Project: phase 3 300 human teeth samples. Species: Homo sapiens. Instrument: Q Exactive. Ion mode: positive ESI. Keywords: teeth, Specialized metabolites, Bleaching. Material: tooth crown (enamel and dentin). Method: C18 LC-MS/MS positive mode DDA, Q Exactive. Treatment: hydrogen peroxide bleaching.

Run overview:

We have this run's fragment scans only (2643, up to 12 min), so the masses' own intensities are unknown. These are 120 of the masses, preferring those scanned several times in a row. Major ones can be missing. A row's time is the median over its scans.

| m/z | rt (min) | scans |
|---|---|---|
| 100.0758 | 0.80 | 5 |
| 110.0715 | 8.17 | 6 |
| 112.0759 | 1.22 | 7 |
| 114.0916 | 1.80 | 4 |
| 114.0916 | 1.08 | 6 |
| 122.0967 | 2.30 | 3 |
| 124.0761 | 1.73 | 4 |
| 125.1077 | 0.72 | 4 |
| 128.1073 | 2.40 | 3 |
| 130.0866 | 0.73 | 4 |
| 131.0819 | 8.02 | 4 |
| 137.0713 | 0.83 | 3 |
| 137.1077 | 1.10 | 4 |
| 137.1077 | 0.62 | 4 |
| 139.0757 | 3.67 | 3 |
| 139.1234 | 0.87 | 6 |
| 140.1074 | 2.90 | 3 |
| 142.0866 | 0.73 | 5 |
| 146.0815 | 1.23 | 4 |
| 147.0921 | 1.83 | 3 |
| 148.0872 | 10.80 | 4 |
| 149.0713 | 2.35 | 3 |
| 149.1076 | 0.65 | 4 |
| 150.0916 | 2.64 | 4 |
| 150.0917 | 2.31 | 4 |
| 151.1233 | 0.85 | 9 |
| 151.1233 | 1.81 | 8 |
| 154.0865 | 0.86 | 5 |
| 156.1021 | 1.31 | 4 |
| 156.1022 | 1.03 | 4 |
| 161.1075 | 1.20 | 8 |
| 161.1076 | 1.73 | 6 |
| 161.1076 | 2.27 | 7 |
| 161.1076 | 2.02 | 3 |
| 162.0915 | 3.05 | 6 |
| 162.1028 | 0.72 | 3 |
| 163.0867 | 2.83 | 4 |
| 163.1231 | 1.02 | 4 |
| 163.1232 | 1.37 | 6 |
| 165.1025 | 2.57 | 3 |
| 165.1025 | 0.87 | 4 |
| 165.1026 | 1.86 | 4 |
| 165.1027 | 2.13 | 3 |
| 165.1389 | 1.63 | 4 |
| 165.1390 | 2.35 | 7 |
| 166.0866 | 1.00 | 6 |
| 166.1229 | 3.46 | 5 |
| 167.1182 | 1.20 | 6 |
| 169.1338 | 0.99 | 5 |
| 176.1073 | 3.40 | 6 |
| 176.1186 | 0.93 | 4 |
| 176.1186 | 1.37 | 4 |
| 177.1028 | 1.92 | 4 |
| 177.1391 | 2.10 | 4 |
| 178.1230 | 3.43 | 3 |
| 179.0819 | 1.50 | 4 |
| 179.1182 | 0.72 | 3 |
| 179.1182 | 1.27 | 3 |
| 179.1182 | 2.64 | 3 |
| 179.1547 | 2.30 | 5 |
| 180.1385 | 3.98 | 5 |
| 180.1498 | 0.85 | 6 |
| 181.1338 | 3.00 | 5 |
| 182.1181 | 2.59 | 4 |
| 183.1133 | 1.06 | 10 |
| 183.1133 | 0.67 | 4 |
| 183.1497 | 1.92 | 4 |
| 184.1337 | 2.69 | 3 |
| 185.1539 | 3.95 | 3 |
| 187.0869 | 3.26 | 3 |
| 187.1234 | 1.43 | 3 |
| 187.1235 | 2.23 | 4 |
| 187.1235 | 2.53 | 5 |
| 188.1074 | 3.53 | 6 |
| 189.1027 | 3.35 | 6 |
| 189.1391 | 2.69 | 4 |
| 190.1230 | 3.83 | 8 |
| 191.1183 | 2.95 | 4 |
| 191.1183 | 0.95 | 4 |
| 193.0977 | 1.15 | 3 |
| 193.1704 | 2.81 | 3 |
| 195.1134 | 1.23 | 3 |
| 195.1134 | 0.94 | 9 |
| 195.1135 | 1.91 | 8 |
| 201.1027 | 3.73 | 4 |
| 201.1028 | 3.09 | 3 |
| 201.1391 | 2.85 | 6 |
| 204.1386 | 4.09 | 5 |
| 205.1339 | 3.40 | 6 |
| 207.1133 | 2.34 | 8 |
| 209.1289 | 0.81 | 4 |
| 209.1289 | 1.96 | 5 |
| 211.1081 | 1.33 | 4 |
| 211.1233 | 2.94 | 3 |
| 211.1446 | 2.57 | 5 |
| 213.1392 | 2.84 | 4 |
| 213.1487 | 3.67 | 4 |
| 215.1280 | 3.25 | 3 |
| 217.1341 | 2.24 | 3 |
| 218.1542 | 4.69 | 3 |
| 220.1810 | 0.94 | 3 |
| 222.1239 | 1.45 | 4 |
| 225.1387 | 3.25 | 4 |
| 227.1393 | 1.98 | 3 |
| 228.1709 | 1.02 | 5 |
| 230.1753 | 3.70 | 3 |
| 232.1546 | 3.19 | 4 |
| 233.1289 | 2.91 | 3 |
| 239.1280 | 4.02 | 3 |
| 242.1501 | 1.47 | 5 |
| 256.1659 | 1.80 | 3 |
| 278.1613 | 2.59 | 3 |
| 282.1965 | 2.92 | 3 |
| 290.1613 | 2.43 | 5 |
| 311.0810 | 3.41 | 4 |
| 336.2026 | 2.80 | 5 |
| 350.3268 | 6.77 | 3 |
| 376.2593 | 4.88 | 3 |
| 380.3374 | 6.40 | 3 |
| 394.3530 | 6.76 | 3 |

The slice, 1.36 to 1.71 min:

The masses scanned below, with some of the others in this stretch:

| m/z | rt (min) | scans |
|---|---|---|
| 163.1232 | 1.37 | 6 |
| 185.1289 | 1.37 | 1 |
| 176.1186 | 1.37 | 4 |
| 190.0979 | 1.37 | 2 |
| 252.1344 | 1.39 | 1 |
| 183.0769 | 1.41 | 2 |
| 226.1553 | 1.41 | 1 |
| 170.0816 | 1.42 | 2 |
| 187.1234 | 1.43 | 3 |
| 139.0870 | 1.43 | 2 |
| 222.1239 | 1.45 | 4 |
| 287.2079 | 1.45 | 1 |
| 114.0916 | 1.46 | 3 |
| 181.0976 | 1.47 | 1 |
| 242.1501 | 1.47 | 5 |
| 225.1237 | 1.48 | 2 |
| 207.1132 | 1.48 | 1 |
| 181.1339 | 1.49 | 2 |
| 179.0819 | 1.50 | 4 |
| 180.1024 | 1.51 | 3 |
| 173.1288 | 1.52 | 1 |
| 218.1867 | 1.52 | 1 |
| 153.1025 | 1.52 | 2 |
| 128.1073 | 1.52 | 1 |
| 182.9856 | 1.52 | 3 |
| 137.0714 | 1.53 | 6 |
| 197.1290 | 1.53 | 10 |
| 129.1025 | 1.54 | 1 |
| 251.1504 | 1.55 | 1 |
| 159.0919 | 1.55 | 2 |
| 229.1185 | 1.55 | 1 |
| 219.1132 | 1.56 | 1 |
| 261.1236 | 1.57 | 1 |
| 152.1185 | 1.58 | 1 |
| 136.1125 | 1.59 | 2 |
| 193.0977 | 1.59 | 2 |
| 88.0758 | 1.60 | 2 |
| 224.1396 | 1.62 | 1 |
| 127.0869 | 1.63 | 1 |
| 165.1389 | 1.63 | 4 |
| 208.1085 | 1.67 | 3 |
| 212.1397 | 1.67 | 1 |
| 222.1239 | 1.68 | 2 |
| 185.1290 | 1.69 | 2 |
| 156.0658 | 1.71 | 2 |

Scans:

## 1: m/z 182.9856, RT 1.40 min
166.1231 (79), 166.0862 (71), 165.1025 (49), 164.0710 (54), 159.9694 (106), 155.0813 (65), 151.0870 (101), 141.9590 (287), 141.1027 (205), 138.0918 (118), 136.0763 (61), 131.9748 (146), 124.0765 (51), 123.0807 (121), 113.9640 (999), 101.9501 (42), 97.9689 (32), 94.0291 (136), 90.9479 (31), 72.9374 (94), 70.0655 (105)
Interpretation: Probably not a sample metabolite as such: iron adduct ion, FeC5H7N2O2+.

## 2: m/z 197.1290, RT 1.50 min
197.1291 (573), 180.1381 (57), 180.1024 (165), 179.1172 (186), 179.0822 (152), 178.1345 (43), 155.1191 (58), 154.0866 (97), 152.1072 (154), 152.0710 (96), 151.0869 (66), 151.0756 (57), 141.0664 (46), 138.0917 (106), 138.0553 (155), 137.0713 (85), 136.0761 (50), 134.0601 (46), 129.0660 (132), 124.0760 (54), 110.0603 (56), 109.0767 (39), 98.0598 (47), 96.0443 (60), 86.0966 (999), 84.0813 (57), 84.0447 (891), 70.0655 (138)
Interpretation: Level 3: related to the [M+H]+ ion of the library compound, C=CC=CC(=O)NCCCCCN, with +O -H2 (+13.9793 Da). Ion C10H17N2O2+, neutral C10H16N2O2. Treat the relationship as a lead only.
Fragment ions: m/z 84.0447 C4H6NO+; m/z 84.0813 C5H10N+; m/z 86.0966 C5H12N+; m/z 96.0443 C5H6NO+; m/z 98.0598 C5H8NO+ (loss of C5H9NO); m/z 109.0767 C6H9N2+ (loss of C4H8O2); m/z 110.0603 C6H8NO+ (loss of C4H9NO); m/z 124.0760 C7H10NO+ (loss of C3H7NO); m/z 137.0713 C7H9N2O+ (loss of C3H8O); m/z 138.0553 C7H8NO2+ (loss of C3H9N); m/z 138.0917 C8H12NO+ (loss of C2H5NO); m/z 141.0664 C6H9N2O2+ (loss of C4H8); m/z 151.0869 C8H11N2O+ (loss of C2H6O); m/z 152.0710 C8H10NO2+ (loss of C2H7N); m/z 152.1072 C9H14NO+ (loss of CH3NO); m/z 155.1191 C8H15N2O+ (loss of C2H2O); m/z 180.1024 C10H14NO2+ (loss of NH3); m/z 197.1291 C10H17N2O2+ (precursor)

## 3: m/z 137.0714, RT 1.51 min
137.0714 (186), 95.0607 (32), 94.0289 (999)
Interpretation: Composition C7H9N2O+; not identified further.
Fragment ions: m/z 94.0289 C5H4NO+ (loss of C2H5N); m/z 137.0714 C7H9N2O+ (precursor)

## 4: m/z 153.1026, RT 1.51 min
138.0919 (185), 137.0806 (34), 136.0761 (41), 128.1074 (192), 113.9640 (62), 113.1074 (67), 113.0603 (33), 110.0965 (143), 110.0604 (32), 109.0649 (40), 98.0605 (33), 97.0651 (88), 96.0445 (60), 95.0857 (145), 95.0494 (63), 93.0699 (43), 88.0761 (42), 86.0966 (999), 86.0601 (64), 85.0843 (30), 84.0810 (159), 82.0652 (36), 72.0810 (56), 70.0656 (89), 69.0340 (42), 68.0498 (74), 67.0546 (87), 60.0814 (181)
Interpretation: Composition C8H13N2O+; not identified further.
Fragment ions: m/z 60.0814 C3H10N+ (loss of C5H3NO); m/z 67.0546 C5H7+ (loss of C3H6N2O); m/z 68.0498 C4H6N+ (loss of C4H7NO); m/z 69.0340 C4H5O+ (loss of C4H8N2); m/z 70.0656 C4H8N+ (loss of C4H5NO); m/z 72.0810 C4H10N+ (loss of C4H3NO); m/z 84.0810 C5H10N+ (loss of C3H3NO); m/z 86.0601 C4H8NO+ (loss of C4H5N); m/z 86.0966 C5H12N+ (loss of C3HNO); m/z 88.0761 C4H10NO+ (loss of C4H3N); m/z 93.0699 C7H9+ (loss of CH4N2O); m/z 95.0494 C6H7O+ (loss of C2H6N2); m/z 95.0857 C7H11+ (loss of CH2N2O); m/z 96.0445 C5H6NO+ (loss of C3H7N); m/z 97.0651 C6H9O+ (loss of C2H4N2); m/z 110.0965 C7H12N+ (loss of HNCO); m/z 136.0761 C8H10NO+ (loss of NH3)

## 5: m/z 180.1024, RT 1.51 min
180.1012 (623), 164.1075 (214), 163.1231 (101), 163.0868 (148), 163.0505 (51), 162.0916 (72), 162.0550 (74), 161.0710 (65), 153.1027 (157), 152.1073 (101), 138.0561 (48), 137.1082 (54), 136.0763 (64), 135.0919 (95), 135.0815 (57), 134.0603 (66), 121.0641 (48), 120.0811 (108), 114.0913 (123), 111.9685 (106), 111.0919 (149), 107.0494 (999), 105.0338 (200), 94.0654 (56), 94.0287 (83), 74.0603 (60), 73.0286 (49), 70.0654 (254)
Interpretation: Composition C10H14NO2+; not identified further.
Fragment ions: m/z 70.0654 C4H8N+; m/z 73.0286 C3H5O2+; m/z 74.0603 C3H8NO+; m/z 94.0287 C5H4NO+ (loss of C5H10O); m/z 94.0654 C6H8N+ (loss of C4H6O2); m/z 105.0338 C7H5O+ (loss of C3H9NO); m/z 107.0494 C7H7O+ (loss of C3H7NO); m/z 114.0913 C6H12NO+ (loss of C4H2O); m/z 120.0811 C8H10N+ (loss of C2H4O2); m/z 134.0603 C8H8NO+ (loss of C2H6O); m/z 135.0815 C9H11O+ (loss of CH3NO); m/z 136.0763 C8H10NO+ (loss of C2H4O); m/z 138.0561 C7H8NO2+ (loss of C3H6); m/z 152.1073 C9H14NO+ (loss of CO); m/z 162.0916 C10H12NO+ (loss of H2O); m/z 180.1012 C10H14NO2+ (precursor)

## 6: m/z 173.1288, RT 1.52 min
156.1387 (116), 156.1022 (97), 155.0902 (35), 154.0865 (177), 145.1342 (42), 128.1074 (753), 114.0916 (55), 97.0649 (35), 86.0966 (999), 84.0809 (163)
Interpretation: Composition C8H17N2O2+; not identified further.
Fragment ions: m/z 84.0809 C5H10N+ (loss of C3H7NO2); m/z 86.0966 C5H12N+ (loss of C3H5NO2); m/z 114.0916 C6H12NO+ (loss of C2H5NO); m/z 128.1074 C7H14NO+ (loss of CH3NO); m/z 145.1342 C7H17N2O+ (loss of CO); m/z 156.1022 C8H14NO2+ (loss of NH3)

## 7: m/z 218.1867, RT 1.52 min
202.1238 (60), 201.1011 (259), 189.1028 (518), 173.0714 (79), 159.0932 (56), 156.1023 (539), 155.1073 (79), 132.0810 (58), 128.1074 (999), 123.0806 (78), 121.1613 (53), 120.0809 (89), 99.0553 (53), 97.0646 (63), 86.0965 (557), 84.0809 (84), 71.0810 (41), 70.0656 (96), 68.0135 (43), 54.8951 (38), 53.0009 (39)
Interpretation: Tentative composition C10H24N3O2+.
Fragment ions: m/z 68.0135 C3H2NO+; m/z 70.0656 C4H8N+; m/z 84.0809 C5H10N+; m/z 86.0965 C5H12N+; m/z 97.0646 C6H9O+; m/z 99.0553 C4H7N2O+; m/z 128.1074 C7H14NO+ (loss of C3H10N2O)

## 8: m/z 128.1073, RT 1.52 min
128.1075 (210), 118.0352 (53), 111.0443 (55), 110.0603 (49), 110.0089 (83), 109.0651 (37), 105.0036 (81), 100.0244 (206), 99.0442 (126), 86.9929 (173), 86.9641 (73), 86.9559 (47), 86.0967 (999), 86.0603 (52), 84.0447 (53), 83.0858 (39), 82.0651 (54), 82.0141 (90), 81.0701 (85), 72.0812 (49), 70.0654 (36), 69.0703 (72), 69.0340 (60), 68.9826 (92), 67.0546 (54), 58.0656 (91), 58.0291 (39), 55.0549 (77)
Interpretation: Likely formula C7H13NO ([M+H]+, ion C7H14NO+).
Fragment ions: m/z 55.0549 C4H7+ (loss of C3H7NO); m/z 58.0656 C3H8N+ (loss of C4H6O); m/z 67.0546 C5H7+ (loss of C2H7NO); m/z 69.0340 C4H5O+ (loss of C3H9N); m/z 69.0703 C5H9+ (loss of C2H5NO); m/z 72.0812 C4H10N+ (loss of C3H4O); m/z 81.0701 C6H9+ (loss of CH5NO); m/z 82.0651 C5H8N+ (loss of C2H6O); m/z 84.0447 C4H6NO+ (loss of C3H8); m/z 86.0603 C4H8NO+ (loss of C3H6); m/z 86.0967 C5H12N+ (loss of C2H2O); m/z 128.1075 C7H14NO+ (precursor)

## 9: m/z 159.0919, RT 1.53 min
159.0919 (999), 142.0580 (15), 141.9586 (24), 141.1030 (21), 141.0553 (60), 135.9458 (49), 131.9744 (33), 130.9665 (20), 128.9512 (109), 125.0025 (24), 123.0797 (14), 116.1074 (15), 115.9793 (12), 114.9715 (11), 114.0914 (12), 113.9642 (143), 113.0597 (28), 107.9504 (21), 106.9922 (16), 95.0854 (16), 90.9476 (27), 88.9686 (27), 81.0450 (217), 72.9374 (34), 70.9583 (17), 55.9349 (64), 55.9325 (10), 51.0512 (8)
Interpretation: Likely formula C10H10N2 ([M+H]+, ion C10H11N2+).

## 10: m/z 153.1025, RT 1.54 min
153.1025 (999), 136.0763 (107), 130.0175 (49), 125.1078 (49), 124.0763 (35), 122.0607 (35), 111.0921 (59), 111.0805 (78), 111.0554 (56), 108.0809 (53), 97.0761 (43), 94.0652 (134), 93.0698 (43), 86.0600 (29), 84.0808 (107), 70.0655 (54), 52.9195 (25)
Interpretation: Composition C8H13N2O+; not identified further.
Fragment ions: m/z 70.0655 C4H8N+ (loss of C4H5NO); m/z 84.0808 C5H10N+ (loss of C3H3NO); m/z 86.0600 C4H8NO+ (loss of C4H5N); m/z 93.0698 C7H9+ (loss of CH4N2O); m/z 94.0652 C6H8N+ (loss of C2H5NO); m/z 97.0761 C5H9N2+ (loss of C3H4O); m/z 108.0809 C7H10N+ (loss of CH3NO); m/z 111.0554 C5H7N2O+ (loss of C3H6); m/z 111.0805 C7H11O+ (loss of CH2N2); m/z 111.0921 C6H11N2+ (loss of C2H2O); m/z 122.0607 C7H8NO+ (loss of CH5N); m/z 124.0763 C7H10NO+ (loss of CH3N); m/z 125.1078 C7H13N2+ (loss of CO); m/z 136.0763 C8H10NO+ (loss of NH3); m/z 153.1025 C8H13N2O+ (precursor)

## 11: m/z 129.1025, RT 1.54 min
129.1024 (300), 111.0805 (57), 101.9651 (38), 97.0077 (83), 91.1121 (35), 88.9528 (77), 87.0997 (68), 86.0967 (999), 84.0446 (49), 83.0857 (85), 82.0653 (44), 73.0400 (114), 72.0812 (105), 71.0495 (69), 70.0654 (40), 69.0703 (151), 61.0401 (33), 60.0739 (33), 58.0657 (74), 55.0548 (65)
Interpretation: Composition C6H13N2O+; not identified further.
Fragment ions: m/z 55.0548 C4H7+ (loss of C2H6N2O); m/z 58.0657 C3H8N+ (loss of C3H5NO); m/z 69.0703 C5H9+ (loss of CH4N2O); m/z 71.0495 C4H7O+ (loss of C2H6N2); m/z 72.0812 C4H10N+ (loss of C2H3NO); m/z 73.0400 C2H5N2O+ (loss of C4H8); m/z 82.0653 C5H8N+ (loss of CH5NO); m/z 84.0446 C4H6NO+ (loss of C2H7N); m/z 86.0967 C5H12N+ (loss of HNCO); m/z 129.1024 C6H13N2O+ (precursor)

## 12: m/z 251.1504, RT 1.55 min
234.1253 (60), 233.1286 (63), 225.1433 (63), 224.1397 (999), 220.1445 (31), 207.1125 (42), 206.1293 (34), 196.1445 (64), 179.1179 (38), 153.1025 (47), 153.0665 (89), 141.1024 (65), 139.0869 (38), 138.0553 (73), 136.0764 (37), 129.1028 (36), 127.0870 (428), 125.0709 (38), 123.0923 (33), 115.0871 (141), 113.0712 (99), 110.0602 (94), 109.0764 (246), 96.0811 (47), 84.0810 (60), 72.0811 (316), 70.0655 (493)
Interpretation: Tentative composition C12H19N4O2+.
Fragment ions: m/z 70.0655 C4H8N+; m/z 72.0811 C4H10N+; m/z 84.0810 C5H10N+; m/z 96.0811 C6H10N+; m/z 109.0764 C6H9N2+; m/z 110.0602 C6H8NO+; m/z 113.0712 C5H9N2O+; m/z 115.0871 C5H11N2O+; m/z 127.0870 C6H11N2O+; m/z 138.0553 C7H8NO2+; m/z 141.1024 C7H13N2O+; m/z 153.0665 C7H9N2O2+ (loss of C5H10N2); m/z 153.1025 C8H13N2O+ (loss of C4H6N2O); m/z 196.1445 C10H18N3O+ (loss of C2HNO); m/z 207.1125 C11H15N2O2+ (loss of CH4N2); m/z 224.1397 C11H18N3O2+ (loss of HCN)

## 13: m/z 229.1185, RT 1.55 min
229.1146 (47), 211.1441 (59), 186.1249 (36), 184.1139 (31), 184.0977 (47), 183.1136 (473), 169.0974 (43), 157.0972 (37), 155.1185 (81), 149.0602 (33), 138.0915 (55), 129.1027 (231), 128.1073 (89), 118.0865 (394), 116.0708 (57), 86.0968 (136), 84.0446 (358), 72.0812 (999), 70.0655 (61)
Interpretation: Composition C10H17N2O4+; not identified further.
Chance of each structure for C10H16N2O4 [M+H]+: 0.29 Pyroglutamylvaline, CC(C)C(NC(=O)C1CCC(=O)N1)C(=O)O; 0.07 3-(3,6-dioxo-5-propan-2-ylpiperazin-2-yl)propanoic acid, CC(C)C1NC(=O)C(CCC(=O)O)NC1=O; 0.64 something else
Fragment ions: m/z 70.0655 C4H8N+; m/z 72.0812 C4H10N+; m/z 84.0446 C4H6NO+; m/z 86.0968 C5H12N+; m/z 116.0708 C5H10NO2+; m/z 118.0865 C5H12NO2+; m/z 128.1073 C7H14NO+; m/z 129.1027 C6H13N2O+; m/z 138.0915 C8H12NO+ (loss of C2H5NO3); m/z 155.1185 C8H15N2O+ (loss of C2H2O3); m/z 169.0974 C8H13N2O2+ (loss of C2H4O2); m/z 183.1136 C9H15N2O2+ (loss of CH2O2); m/z 184.0977 C9H14NO3+ (loss of CH3NO)

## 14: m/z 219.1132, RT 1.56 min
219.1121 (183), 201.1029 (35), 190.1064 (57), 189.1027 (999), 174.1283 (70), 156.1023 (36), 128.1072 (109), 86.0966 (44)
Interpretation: Likely formula C12H14N2O2 ([M+H]+, ion C12H15N2O2+).
Fragment ions: m/z 189.1027 C11H13N2O+ (loss of CH2O); m/z 219.1121 C12H15N2O2+ (precursor)

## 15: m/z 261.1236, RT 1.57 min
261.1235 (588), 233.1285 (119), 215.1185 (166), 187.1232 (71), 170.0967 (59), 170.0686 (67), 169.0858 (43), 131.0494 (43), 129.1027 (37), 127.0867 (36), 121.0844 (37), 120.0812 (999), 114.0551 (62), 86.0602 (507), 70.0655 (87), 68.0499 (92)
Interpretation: Tentative: cyclo(-L-Phe-D-6-Hyp) (C14H16N2O3, [M+H]+), O=C1C(Cc2ccccc2)NC(=O)C2(O)CCCN12, or a close isomer. The spectrum does not separate it from cyclo(Phe-4-Hyp) (O=C1NC(Cc2ccccc2)C(=O)N2CC(O)CC12).
Fragment ions: m/z 68.0499 C4H6N+; m/z 70.0655 C4H8N+; m/z 86.0602 C4H8NO+; m/z 114.0551 C5H8NO2+; m/z 120.0812 C8H10N+; m/z 131.0494 C9H7O+; m/z 170.0967 C12H12N+ (loss of C2H5NO3); m/z 187.1232 C12H15N2+ (loss of C2H2O3); m/z 215.1185 C13H15N2O+ (loss of CH2O2); m/z 261.1235 C14H17N2O3+ (precursor)

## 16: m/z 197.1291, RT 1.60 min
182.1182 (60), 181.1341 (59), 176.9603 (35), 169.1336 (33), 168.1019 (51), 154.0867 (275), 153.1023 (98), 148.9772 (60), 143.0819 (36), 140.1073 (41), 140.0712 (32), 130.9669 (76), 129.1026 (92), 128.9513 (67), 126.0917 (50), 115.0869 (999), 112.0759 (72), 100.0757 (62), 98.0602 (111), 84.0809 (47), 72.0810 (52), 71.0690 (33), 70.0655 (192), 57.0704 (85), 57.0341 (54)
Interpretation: Tentative composition C10H17N2O2+.
Fragment ions: m/z 57.0341 C3H5O+; m/z 57.0704 C4H9+; m/z 70.0655 C4H8N+; m/z 72.0810 C4H10N+; m/z 84.0809 C5H10N+; m/z 98.0602 C5H8NO+ (loss of C5H9NO); m/z 100.0757 C5H10NO+ (loss of C5H7NO); m/z 112.0759 C6H10NO+ (loss of C4H7NO); m/z 115.0869 C5H11N2O+ (loss of C5H6O); m/z 126.0917 C7H12NO+ (loss of C3H5NO); m/z 129.1026 C6H13N2O+ (loss of C4H4O); m/z 140.1073 C8H14NO+ (loss of C2H3NO); m/z 153.1023 C8H13N2O+ (loss of C2H4O); m/z 154.0867 C8H12NO2+ (loss of C2H5N); m/z 168.1019 C9H14NO2+ (loss of CH3N)

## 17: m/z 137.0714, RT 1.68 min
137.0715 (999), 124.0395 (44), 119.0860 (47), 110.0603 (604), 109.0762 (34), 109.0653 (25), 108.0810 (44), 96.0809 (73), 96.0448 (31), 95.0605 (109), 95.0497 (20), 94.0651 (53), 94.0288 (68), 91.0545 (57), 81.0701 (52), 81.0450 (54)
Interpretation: Composition C7H9N2O+; not identified further.
Fragment ions: m/z 81.0450 C4H5N2+ (loss of C3H4O); m/z 81.0701 C6H9+ (loss of CN2O); m/z 94.0288 C5H4NO+ (loss of C2H5N); m/z 94.0651 C6H8N+ (loss of HNCO); m/z 95.0605 C5H7N2+ (loss of C2H2O); m/z 96.0448 C5H6NO+ (loss of C2H3N); m/z 109.0762 C6H9N2+ (loss of CO); m/z 110.0603 C6H8NO+ (loss of HCN); m/z 137.0715 C7H9N2O+ (precursor)

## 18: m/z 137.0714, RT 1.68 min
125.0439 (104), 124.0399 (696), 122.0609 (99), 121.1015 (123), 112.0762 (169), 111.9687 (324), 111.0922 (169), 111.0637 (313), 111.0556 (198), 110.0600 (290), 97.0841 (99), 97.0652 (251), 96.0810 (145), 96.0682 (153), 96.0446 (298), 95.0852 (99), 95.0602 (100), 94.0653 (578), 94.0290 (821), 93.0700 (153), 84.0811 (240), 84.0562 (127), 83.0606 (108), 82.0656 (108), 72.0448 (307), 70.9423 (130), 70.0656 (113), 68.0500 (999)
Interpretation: Composition C7H9N2O+; not identified further.
Fragment ions: m/z 68.0500 C4H6N+ (loss of C3H3NO); m/z 70.0656 C4H8N+ (loss of C3HNO); m/z 72.0448 C3H6NO+ (loss of C4H3N); m/z 82.0656 C5H8N+ (loss of C2HNO); m/z 83.0606 C4H7N2+ (loss of C3H2O); m/z 94.0290 C5H4NO+ (loss of C2H5N); m/z 94.0653 C6H8N+ (loss of HNCO); m/z 95.0602 C5H7N2+ (loss of C2H2O); m/z 96.0446 C5H6NO+ (loss of C2H3N); m/z 97.0652 C6H9O+ (loss of CN2); m/z 110.0600 C6H8NO+ (loss of HCN); m/z 111.0556 C5H7N2O+ (loss of C2H2)

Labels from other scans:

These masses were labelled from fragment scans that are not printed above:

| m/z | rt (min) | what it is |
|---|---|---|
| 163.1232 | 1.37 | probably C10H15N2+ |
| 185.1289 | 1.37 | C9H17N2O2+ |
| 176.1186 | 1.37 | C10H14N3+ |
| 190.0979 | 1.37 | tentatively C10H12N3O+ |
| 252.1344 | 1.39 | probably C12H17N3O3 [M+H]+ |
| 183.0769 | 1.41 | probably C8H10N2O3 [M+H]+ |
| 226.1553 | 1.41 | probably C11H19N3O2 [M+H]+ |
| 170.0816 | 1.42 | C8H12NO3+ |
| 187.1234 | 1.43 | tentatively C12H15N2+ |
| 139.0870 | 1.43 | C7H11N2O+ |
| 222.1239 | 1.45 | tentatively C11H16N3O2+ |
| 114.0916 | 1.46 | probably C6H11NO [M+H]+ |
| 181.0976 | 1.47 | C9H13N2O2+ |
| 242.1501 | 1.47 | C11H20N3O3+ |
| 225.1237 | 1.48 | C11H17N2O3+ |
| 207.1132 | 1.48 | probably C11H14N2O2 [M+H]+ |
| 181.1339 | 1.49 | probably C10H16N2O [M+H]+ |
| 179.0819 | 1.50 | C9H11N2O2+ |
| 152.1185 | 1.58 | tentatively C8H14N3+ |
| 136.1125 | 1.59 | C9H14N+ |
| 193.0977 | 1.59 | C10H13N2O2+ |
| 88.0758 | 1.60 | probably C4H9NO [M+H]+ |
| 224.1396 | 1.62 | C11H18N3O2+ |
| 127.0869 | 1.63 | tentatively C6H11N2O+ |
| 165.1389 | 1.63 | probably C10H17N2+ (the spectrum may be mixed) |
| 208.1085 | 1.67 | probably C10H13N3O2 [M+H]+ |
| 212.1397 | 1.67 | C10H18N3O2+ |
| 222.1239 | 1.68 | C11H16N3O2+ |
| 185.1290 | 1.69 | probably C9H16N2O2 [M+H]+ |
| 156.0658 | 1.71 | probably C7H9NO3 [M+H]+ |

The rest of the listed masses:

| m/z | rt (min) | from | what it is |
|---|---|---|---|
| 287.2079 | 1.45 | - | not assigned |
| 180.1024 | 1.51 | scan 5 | C10H14NO2+ |
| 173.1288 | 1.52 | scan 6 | C8H17N2O2+ |
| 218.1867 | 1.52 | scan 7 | tentatively C10H24N3O2+ |
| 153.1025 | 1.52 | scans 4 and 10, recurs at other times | C8H13N2O+ (perhaps background, or a peak's tail) |
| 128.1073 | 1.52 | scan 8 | probably C7H13NO [M+H]+ |
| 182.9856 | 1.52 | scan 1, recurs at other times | probably an iron adduct ion (perhaps background, or a peak's tail) |
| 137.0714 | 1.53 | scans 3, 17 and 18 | C7H9N2O+ |
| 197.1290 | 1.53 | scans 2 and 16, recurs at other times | probably C10H16N2O2 [M+H]+ (perhaps background, or a peak's tail) |
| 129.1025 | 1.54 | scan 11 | C6H13N2O+ |
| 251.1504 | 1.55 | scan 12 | tentatively C12H19N4O2+ |
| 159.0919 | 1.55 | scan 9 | probably C10H10N2 [M+H]+ |
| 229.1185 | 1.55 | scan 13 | C10H17N2O4+ |
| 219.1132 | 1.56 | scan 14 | probably C12H14N2O2 [M+H]+ |
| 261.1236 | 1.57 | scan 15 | tentatively cyclo(-L-Phe-D-6-Hyp) or an isomer, C14H16N2O3 [M+H]+ |